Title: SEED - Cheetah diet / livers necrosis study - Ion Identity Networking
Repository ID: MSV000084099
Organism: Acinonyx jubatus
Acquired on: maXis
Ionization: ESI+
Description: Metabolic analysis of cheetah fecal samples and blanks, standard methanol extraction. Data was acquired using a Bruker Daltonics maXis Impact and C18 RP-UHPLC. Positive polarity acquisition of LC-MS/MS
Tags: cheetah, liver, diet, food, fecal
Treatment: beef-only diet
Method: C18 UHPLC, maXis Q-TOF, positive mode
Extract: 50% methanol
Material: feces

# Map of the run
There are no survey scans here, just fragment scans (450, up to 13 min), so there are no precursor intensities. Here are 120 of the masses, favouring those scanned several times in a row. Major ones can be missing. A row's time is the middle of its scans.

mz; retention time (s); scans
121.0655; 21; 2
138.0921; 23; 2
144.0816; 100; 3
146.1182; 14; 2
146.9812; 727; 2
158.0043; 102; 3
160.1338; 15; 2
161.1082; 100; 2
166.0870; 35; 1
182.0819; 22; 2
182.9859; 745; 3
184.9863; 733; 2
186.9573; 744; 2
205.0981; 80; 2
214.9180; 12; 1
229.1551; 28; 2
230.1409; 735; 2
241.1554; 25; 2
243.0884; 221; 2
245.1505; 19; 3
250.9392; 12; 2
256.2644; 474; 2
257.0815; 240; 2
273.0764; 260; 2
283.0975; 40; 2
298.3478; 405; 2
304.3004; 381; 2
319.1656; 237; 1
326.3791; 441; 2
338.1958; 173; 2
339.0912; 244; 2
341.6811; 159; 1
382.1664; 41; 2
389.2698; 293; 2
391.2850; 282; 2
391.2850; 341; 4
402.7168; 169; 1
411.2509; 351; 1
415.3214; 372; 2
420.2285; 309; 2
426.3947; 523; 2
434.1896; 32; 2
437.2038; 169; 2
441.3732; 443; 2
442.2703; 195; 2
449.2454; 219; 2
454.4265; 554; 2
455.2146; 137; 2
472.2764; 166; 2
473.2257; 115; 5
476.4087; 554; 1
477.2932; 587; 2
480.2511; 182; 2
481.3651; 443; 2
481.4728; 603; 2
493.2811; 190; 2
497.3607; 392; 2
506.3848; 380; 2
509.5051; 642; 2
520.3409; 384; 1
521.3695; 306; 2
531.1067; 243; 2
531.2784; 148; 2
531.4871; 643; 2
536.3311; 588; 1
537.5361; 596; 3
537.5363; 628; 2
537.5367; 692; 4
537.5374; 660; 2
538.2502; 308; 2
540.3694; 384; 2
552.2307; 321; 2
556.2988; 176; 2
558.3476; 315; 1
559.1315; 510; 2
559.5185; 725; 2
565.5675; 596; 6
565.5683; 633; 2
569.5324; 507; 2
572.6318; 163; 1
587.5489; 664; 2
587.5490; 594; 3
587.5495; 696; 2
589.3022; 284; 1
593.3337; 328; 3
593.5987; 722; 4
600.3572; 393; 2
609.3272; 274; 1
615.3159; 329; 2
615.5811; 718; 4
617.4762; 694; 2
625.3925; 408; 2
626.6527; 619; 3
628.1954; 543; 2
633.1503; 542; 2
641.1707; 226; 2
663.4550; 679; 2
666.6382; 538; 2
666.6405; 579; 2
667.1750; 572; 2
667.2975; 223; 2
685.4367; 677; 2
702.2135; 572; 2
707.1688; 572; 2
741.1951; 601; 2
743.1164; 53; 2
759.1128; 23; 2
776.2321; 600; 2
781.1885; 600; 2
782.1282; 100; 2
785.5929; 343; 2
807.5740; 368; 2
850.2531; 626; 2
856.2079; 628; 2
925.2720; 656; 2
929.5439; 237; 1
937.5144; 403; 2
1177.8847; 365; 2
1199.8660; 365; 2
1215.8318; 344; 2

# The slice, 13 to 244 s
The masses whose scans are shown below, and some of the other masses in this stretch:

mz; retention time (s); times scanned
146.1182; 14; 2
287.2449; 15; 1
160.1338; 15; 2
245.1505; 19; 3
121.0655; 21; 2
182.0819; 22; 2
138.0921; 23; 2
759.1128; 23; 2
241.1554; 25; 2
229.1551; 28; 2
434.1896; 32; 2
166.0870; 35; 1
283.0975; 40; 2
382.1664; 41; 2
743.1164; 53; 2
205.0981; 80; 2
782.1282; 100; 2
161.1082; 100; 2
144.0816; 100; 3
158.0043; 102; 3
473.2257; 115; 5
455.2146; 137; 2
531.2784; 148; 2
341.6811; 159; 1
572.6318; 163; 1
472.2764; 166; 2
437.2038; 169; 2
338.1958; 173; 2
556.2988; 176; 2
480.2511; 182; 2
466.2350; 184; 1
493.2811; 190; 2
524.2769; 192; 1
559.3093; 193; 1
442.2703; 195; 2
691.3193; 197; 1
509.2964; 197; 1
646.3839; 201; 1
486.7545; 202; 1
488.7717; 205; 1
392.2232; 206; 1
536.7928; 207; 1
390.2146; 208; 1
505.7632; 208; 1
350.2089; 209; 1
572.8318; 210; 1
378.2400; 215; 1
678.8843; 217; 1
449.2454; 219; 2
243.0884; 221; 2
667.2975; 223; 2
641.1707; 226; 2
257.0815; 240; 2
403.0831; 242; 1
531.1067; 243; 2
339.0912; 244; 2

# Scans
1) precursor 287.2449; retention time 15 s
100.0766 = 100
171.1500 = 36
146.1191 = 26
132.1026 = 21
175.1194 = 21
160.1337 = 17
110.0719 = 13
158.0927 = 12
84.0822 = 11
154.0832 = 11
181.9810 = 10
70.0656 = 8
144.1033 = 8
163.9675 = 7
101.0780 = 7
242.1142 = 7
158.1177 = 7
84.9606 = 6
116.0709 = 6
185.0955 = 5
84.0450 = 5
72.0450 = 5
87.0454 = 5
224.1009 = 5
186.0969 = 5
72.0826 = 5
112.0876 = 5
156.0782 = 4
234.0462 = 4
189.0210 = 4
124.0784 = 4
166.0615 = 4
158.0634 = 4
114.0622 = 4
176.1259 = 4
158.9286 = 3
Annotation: Tentative formulas, best first: C14H31N4O2+, score 0.24. Fragments with one fitting formula: 158.0927 C6H12N3O2+, 146.1191 C7H16NO2+, 144.1033 C7H14NO2+, 132.1026 C6H14NO2+, 116.0709 C5H10NO2+, 100.0766 C5H10NO+, 84.0450 C4H6NO+, 72.0450 C3H6NO+, 70.0656 C4H8N+.

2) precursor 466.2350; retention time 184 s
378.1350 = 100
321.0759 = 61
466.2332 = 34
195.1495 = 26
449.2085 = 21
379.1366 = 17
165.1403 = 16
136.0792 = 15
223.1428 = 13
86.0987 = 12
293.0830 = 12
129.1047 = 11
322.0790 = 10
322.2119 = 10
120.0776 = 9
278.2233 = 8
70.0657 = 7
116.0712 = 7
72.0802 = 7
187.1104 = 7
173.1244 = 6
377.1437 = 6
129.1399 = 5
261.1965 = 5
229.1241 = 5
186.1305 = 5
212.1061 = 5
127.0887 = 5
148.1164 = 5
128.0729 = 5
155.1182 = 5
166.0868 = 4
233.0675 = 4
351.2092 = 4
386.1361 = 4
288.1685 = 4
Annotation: Tentative formulas, best first: C26H32N3O5+, score 0.87. If C26H32N3O5+: fragment formulas: 449.2085 C26H29N2O5+, 378.1350 C22H20NO5+, 351.2092 C22H27N2O2+, 293.0830 C18H13O4+, 261.1965 C16H25N2O+, 229.1241 C15H17O2+, 195.1495 C11H19N2O+, 166.0868 C9H12NO2+, 165.1403 C10H17N2+, 155.1182 C8H15N2O+, 129.1399 C7H17N2+, 120.0776 C3H10N3O2+, 116.0712 C5H10NO2+, 72.0802 C4H10N+, 70.0657 C4H8N+. Precursor loses NH3 to 449.2085.

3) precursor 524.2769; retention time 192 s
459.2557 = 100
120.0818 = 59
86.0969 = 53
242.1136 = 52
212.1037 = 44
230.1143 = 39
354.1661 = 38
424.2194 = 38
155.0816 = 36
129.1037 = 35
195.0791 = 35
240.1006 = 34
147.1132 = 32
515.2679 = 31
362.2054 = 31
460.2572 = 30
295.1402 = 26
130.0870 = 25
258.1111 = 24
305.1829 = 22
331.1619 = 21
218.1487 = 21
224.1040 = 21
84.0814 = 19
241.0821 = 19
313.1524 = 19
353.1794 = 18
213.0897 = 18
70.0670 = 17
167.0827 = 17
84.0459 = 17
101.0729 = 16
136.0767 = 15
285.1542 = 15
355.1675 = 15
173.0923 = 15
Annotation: Fragments with one fitting formula: 173.0923 C7H13N2O3+, 147.1132 C6H15N2O2+, 136.0767 C8H10NO+, 130.0870 C6H12NO2+, 129.1037 C6H13N2O+, 120.0818 C8H10N+, 86.0969 C5H12N+, 84.0814 C5H10N+. Often a marker: 136.0767 (tyrosine immonium), 120.0818 (phenylalanine immonium), 86.0969 (leucine or isoleucine immonium); isomers are possible.

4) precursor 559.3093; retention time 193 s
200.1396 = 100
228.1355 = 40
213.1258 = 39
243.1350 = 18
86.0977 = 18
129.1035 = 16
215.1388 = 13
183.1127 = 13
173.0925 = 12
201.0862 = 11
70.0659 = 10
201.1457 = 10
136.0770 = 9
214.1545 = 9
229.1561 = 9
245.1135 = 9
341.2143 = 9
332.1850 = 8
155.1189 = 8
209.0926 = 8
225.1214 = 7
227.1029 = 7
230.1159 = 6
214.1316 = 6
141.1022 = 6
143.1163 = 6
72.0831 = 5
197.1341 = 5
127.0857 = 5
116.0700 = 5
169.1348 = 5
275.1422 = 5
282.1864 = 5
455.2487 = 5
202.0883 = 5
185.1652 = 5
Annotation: Ion C24H43N6O9+, likely [M+H]+ of C24H42N6O9; structure open. (p = 0.88).
Annotated peaks: 455.2487 = C16H35N6O9+; 282.1864 = C19H24NO+; 245.1135 = C10H17N2O5+; 243.1350 = C11H19N2O4+; 229.1561 = C11H21N2O3+; 228.1355 = C10H18N3O3+; 227.1029 = C10H15N2O4+; 209.0926 = C10H13N2O3+; 201.0862 = C6H11N5O3+•; 200.1396 = C9H18N3O2+; 197.1341 = C15H17+; 185.1652 = C10H21N2O+; 173.0925 = C7H13N2O3+; 169.1348 = C9H17N2O+; 155.1189 = C8H15N2O+; 141.1022 = C7H13N2O+; 136.0770 = C8H10NO+; 129.1035 = C6H13N2O+; 86.0977 = C5H12N+; 70.0659 = C4H8N+

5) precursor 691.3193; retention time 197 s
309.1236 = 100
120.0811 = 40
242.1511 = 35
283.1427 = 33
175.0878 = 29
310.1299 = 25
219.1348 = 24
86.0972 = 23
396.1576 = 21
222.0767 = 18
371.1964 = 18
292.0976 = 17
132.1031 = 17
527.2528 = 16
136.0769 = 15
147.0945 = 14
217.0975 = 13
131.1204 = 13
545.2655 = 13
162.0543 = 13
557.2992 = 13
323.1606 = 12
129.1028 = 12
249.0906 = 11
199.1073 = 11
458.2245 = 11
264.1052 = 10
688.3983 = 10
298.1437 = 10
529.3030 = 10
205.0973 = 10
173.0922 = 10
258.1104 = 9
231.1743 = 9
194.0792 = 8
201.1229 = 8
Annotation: Tentative composition C33H47N4O12+. A better scan would help confirm this. (p = 0.69).
Annotated peaks: 458.2245 = C18H36NO12+; 396.1576 = C21H22N3O5+; 323.1606 = C16H23N2O5+; 309.1236 = C18H17N2O3+; 292.0976 = C18H14NO3+; 258.1104 = C10H16N3O5+; 249.0906 = C15H11N3O+•; 242.1511 = C11H20N3O3+; 222.0767 = C11H12NO4+; 219.1348 = C9H19N2O4+; 217.0975 = C12H13N2O2+; 205.0973 = C11H13N2O2+; 175.0878 = C10H11N2O+; 173.0922 = C7H13N2O3+; 162.0543 = C7H6N4O+•; 136.0769 = C8H10NO+; 132.1031 = C6H14NO2+; 129.1028 = C6H13N2O+; 120.0811 = C8H10N+; 86.0972 = C5H12N+

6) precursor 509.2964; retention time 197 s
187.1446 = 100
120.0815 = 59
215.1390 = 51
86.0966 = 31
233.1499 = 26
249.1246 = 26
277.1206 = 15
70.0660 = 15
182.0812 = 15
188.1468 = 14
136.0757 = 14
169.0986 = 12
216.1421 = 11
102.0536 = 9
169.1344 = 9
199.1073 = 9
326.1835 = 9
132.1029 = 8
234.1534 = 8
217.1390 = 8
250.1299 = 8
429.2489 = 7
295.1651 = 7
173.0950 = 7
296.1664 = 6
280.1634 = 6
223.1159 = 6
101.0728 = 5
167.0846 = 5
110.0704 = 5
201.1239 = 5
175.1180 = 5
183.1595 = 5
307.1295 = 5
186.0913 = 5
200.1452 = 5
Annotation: Ion C25H41N4O7+, likely [M+H]+ of C25H40N4O7; structure open. (p = 0.86).
Annotated peaks: 307.1295 = C15H19N2O5+; 295.1651 = C15H23N2O4+; 277.1206 = C14H17N2O4+; 249.1246 = C13H17N2O3+; 233.1499 = C10H21N2O4+; 215.1390 = C10H19N2O3+; 201.1239 = C9H17N2O3+; 200.1452 = C14H18N+; 187.1446 = C9H19N2O2+; 186.0913 = C12H12NO+; 182.0812 = C9H12NO3+; 169.1344 = C9H17N2O+; 169.0986 = C8H13N2O2+; 136.0757 = C8H10NO+; 132.1029 = C6H14NO2+; 120.0815 = C8H10N+; 86.0966 = C5H12N+; 70.0660 = C4H8N+

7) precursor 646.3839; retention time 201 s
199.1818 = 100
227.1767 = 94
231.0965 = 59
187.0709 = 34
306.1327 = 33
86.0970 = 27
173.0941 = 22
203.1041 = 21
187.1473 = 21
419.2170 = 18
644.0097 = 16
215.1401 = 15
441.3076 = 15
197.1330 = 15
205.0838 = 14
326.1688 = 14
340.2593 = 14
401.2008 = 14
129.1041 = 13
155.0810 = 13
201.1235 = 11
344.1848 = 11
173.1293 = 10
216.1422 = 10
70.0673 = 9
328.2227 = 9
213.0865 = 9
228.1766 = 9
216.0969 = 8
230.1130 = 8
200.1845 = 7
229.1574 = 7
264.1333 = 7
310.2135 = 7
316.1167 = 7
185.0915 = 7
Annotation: Fragments with one fitting formula: 86.0970 C5H12N+. Often a marker: 86.0970 (leucine or isoleucine immonium); isomers are possible.

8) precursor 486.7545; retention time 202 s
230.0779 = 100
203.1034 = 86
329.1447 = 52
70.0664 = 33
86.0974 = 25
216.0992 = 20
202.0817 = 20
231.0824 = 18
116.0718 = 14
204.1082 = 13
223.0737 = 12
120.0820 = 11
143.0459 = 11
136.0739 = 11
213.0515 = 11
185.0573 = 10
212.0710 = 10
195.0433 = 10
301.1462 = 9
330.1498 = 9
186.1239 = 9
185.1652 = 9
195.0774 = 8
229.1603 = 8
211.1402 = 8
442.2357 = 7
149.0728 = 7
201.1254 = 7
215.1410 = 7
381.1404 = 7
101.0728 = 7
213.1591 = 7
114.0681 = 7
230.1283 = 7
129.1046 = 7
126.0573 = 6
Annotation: Fragments with one fitting formula: 143.0459 C5H7N2O3+, 120.0820 C8H10N+, 116.0718 C5H10NO2+, 86.0974 C5H12N+. Often a marker: 86.0974 (leucine or isoleucine immonium); isomers are possible.

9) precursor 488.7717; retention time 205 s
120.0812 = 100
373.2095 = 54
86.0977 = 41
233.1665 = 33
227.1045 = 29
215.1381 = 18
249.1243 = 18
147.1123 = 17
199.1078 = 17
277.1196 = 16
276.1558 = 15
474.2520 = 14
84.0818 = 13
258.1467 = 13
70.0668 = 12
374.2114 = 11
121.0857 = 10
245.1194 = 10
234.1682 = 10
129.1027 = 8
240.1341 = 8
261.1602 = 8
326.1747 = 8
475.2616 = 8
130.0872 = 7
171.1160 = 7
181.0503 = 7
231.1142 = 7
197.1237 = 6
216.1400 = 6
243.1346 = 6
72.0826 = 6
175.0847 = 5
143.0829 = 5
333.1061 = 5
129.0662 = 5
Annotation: Fragments with one fitting formula: 130.0872 C6H12NO2+, 120.0812 C8H10N+, 86.0977 C5H12N+, 84.0818 C5H10N+. Often a marker: 120.0812 (phenylalanine immonium), 86.0977 (leucine or isoleucine immonium); isomers are possible.

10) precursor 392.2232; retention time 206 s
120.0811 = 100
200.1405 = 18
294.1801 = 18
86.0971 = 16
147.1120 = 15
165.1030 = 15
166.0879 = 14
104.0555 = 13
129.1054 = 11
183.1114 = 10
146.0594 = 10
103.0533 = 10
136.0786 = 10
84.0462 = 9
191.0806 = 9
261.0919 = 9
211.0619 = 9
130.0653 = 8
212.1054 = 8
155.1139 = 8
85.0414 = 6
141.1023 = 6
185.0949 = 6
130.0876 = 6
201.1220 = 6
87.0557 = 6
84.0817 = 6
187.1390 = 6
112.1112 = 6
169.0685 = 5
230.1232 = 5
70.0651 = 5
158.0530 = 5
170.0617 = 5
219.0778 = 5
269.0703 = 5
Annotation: Tentative composition C25H30NO3+. (p = 0.56).
Annotated peaks: 261.0919 = C18H13O2+; 170.0617 = C11H8NO+; 166.0879 = C9H12NO2+; 130.0876 = C6H12NO2+; 130.0653 = C9H8N+; 120.0811 = C8H10N+; 86.0971 = C5H12N+; 84.0817 = C5H10N+; 70.0651 = C4H8N+

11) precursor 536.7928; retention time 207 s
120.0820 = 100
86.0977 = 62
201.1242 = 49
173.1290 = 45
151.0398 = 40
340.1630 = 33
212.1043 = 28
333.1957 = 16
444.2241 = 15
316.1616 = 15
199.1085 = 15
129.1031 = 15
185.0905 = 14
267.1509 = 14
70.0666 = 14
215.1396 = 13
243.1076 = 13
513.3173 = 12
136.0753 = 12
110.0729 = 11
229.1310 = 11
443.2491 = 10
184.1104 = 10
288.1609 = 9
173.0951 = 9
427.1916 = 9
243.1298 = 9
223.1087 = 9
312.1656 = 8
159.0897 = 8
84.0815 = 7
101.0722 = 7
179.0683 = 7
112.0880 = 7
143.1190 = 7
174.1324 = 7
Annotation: Fragments with one fitting formula: 143.1190 C7H15N2O+, 129.1031 C6H13N2O+, 120.0820 C8H10N+, 101.0722 C4H9N2O+, 86.0977 C5H12N+, 84.0815 C5H10N+. Often a marker: 120.0820 (phenylalanine immonium), 86.0977 (leucine or isoleucine immonium); isomers are possible.

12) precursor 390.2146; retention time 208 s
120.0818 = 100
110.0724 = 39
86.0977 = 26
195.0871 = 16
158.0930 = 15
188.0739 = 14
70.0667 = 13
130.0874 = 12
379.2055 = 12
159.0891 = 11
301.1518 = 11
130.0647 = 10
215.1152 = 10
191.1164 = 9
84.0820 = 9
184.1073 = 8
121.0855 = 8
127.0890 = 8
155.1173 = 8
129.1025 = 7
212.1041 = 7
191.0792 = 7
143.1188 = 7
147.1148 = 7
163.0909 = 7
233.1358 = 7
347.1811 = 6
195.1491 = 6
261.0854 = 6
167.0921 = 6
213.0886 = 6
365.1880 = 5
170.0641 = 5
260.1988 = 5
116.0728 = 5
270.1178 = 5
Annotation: Fragments with one fitting formula: 158.0930 C6H12N3O2+, 143.1188 C7H15N2O+, 130.0874 C6H12NO2+, 120.0818 C8H10N+, 86.0977 C5H12N+, 84.0820 C5H10N+. Often a marker: 120.0818 (phenylalanine immonium), 86.0977 (leucine or isoleucine immonium); isomers are possible.

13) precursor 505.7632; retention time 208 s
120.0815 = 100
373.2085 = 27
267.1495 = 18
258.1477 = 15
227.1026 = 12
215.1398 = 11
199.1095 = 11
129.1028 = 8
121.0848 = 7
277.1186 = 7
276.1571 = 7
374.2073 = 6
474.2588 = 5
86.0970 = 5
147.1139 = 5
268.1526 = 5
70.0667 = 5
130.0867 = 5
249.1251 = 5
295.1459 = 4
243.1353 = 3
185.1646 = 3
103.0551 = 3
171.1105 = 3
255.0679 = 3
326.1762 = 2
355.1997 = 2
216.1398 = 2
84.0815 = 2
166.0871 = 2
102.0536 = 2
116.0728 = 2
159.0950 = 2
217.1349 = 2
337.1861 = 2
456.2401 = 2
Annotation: Fragments with one fitting formula: 120.0815 C8H10N+, 86.0970 C5H12N+. Often a marker: 120.0815 (phenylalanine immonium); isomers are possible.

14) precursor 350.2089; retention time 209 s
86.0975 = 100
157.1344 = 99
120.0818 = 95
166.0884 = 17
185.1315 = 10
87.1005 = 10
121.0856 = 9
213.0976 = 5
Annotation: [M+H]+ of C18H27N3O4; probably Ile-Ala-Phe, CCC(C)C(N)C(=O)NC(C)C(=O)NC(Cc1ccccc1)C(=O)O or a near isomer. (p = 0.71). Class: Polypeptides.
Annotated peaks: 157.1344 = C8H17N2O+; 120.0818 = C8H10N+; 86.0975 = C5H12N+

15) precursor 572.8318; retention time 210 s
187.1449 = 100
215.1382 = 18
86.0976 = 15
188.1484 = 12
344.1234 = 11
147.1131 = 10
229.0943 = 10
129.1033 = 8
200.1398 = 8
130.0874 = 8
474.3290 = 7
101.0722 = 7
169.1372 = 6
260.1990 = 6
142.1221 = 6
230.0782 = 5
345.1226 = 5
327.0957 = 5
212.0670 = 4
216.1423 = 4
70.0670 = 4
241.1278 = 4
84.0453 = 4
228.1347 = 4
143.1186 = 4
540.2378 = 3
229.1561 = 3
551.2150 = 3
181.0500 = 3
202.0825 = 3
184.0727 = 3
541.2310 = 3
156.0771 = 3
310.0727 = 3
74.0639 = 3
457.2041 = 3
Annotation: Fragments with one fitting formula: 147.1131 C6H15N2O2+, 130.0874 C6H12NO2+, 129.1033 C6H13N2O+, 101.0722 C4H9N2O+, 86.0976 C5H12N+.

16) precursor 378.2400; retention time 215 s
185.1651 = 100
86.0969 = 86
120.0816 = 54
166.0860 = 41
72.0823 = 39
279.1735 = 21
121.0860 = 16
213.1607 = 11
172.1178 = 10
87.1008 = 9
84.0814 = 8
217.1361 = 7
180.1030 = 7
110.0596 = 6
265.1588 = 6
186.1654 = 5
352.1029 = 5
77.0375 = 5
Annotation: Ion C20H32N3O4+, likely [M+H]+ of C20H31N3O4; structure open. (p = 0.99). Class: Polypeptides.
Structure candidates for C20H31N3O4 [M+H]+, most likely first: Val-Leu-Phe, CC(C)CC(NC(=O)C(N)C(C)C)C(=O)NC(Cc1ccccc1)C(=O)O, p=19%; Val-Ile-Phe, CCC(C)C(NC(=O)C(N)C(C)C)C(=O)NC(Cc1ccccc1)C(=O)O, p=8%; none of these, p=73%
Annotated peaks: 279.1735 = C18H21N3+•; 213.1607 = C11H21N2O2+; 185.1651 = C10H21N2O+; 180.1030 = C10H14NO2+; 120.0816 = C8H10N+; 110.0596 = C6H8NO+; 86.0969 = C5H12N+; 84.0814 = C5H10N+

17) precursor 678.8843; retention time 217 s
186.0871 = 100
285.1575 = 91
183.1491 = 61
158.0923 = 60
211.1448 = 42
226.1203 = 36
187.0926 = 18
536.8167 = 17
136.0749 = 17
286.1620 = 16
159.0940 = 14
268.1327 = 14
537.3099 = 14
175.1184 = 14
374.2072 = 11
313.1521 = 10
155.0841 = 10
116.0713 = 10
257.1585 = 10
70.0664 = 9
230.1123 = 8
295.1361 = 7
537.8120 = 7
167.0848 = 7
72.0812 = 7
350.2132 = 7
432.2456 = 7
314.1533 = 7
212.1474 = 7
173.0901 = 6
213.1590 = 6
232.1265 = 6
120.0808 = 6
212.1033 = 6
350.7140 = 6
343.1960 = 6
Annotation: Fragments with one fitting formula: 158.0923 C6H12N3O2+, 120.0808 C8H10N+, 116.0713 C5H10NO2+, 72.0812 C4H10N+.

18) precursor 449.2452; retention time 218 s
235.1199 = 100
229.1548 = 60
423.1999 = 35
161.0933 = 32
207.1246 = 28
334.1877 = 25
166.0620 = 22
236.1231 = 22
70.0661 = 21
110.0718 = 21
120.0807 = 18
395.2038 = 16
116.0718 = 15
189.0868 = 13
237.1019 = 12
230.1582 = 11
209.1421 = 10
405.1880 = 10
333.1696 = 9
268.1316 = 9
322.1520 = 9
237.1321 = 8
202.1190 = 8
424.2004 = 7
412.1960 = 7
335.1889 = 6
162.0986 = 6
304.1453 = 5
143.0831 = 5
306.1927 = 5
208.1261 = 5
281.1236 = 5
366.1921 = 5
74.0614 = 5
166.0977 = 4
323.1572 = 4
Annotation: Reads as magnesium adduct ion (MgC17H37N4O8+). (p = 0.81)

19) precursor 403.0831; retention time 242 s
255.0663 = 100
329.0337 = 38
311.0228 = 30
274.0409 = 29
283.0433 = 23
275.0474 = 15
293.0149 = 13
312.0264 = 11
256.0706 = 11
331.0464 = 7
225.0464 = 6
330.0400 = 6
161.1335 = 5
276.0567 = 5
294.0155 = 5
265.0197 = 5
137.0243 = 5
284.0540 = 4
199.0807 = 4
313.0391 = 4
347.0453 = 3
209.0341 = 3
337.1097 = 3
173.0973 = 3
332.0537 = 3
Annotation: Precursor loses C5H7NO3 to 274.0409. Fragments with one fitting formula: 161.1335 C12H17+.

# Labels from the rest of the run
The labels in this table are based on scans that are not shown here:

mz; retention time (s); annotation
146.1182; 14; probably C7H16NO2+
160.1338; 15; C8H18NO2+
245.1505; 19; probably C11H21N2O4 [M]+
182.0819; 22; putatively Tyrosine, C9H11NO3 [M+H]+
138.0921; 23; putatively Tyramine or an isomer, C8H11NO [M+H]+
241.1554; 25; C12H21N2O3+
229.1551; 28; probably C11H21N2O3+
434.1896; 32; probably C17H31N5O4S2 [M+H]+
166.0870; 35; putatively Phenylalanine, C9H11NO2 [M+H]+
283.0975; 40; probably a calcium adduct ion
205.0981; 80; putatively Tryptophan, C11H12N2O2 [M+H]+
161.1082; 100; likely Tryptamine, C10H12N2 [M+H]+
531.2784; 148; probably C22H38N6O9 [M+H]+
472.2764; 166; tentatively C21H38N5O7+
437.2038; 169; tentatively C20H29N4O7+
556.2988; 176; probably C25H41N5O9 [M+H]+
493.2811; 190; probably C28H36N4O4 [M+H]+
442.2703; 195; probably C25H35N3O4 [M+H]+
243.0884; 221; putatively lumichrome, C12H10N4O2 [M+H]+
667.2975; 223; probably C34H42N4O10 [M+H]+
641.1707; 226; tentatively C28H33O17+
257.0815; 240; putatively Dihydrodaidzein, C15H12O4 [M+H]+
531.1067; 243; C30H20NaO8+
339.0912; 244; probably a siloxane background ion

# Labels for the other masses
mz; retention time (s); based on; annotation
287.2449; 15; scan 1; unknown
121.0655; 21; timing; probably [M+H-NH3]+ of the molecule that gives 138.0921 (putatively Tyramine or an isomer)
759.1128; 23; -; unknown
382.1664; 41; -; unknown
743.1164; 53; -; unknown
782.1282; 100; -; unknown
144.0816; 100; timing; probably [M+H-NH3]+ of the molecule that gives 161.1082 (likely Tryptamine)
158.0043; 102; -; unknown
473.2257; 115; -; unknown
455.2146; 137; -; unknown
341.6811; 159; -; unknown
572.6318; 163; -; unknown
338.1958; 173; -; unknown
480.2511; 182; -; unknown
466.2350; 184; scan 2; unknown
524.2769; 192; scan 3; unknown
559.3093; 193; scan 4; probably C24H42N6O9 [M+H]+
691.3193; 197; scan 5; tentatively C33H47N4O12+
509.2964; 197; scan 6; probably C25H40N4O7 [M+H]+
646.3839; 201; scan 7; unknown
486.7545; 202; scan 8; unknown
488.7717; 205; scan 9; unknown
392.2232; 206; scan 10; tentatively C25H30NO3+
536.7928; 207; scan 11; unknown
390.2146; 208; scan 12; unknown
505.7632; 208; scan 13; unknown
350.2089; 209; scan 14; likely Ile-Ala-Phe or an isomer, C18H27N3O4 [M+H]+
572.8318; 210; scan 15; unknown
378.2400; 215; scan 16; probably C20H31N3O4 [M+H]+
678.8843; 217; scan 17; unknown
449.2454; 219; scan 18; probably a magnesium adduct ion
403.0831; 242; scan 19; unknown

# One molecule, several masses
- At 23 s, 2 masses probably come from one molecule, putatively Tyramine or an isomer (C8H11NO): 138.0921 [M+H]+ and 121.0655 [M+H-NH3]+.
- At 100 s, 2 masses probably come from one molecule, likely Tryptamine (C10H12N2): 161.1082 [M+H]+ and 144.0816 [M+H-NH3]+.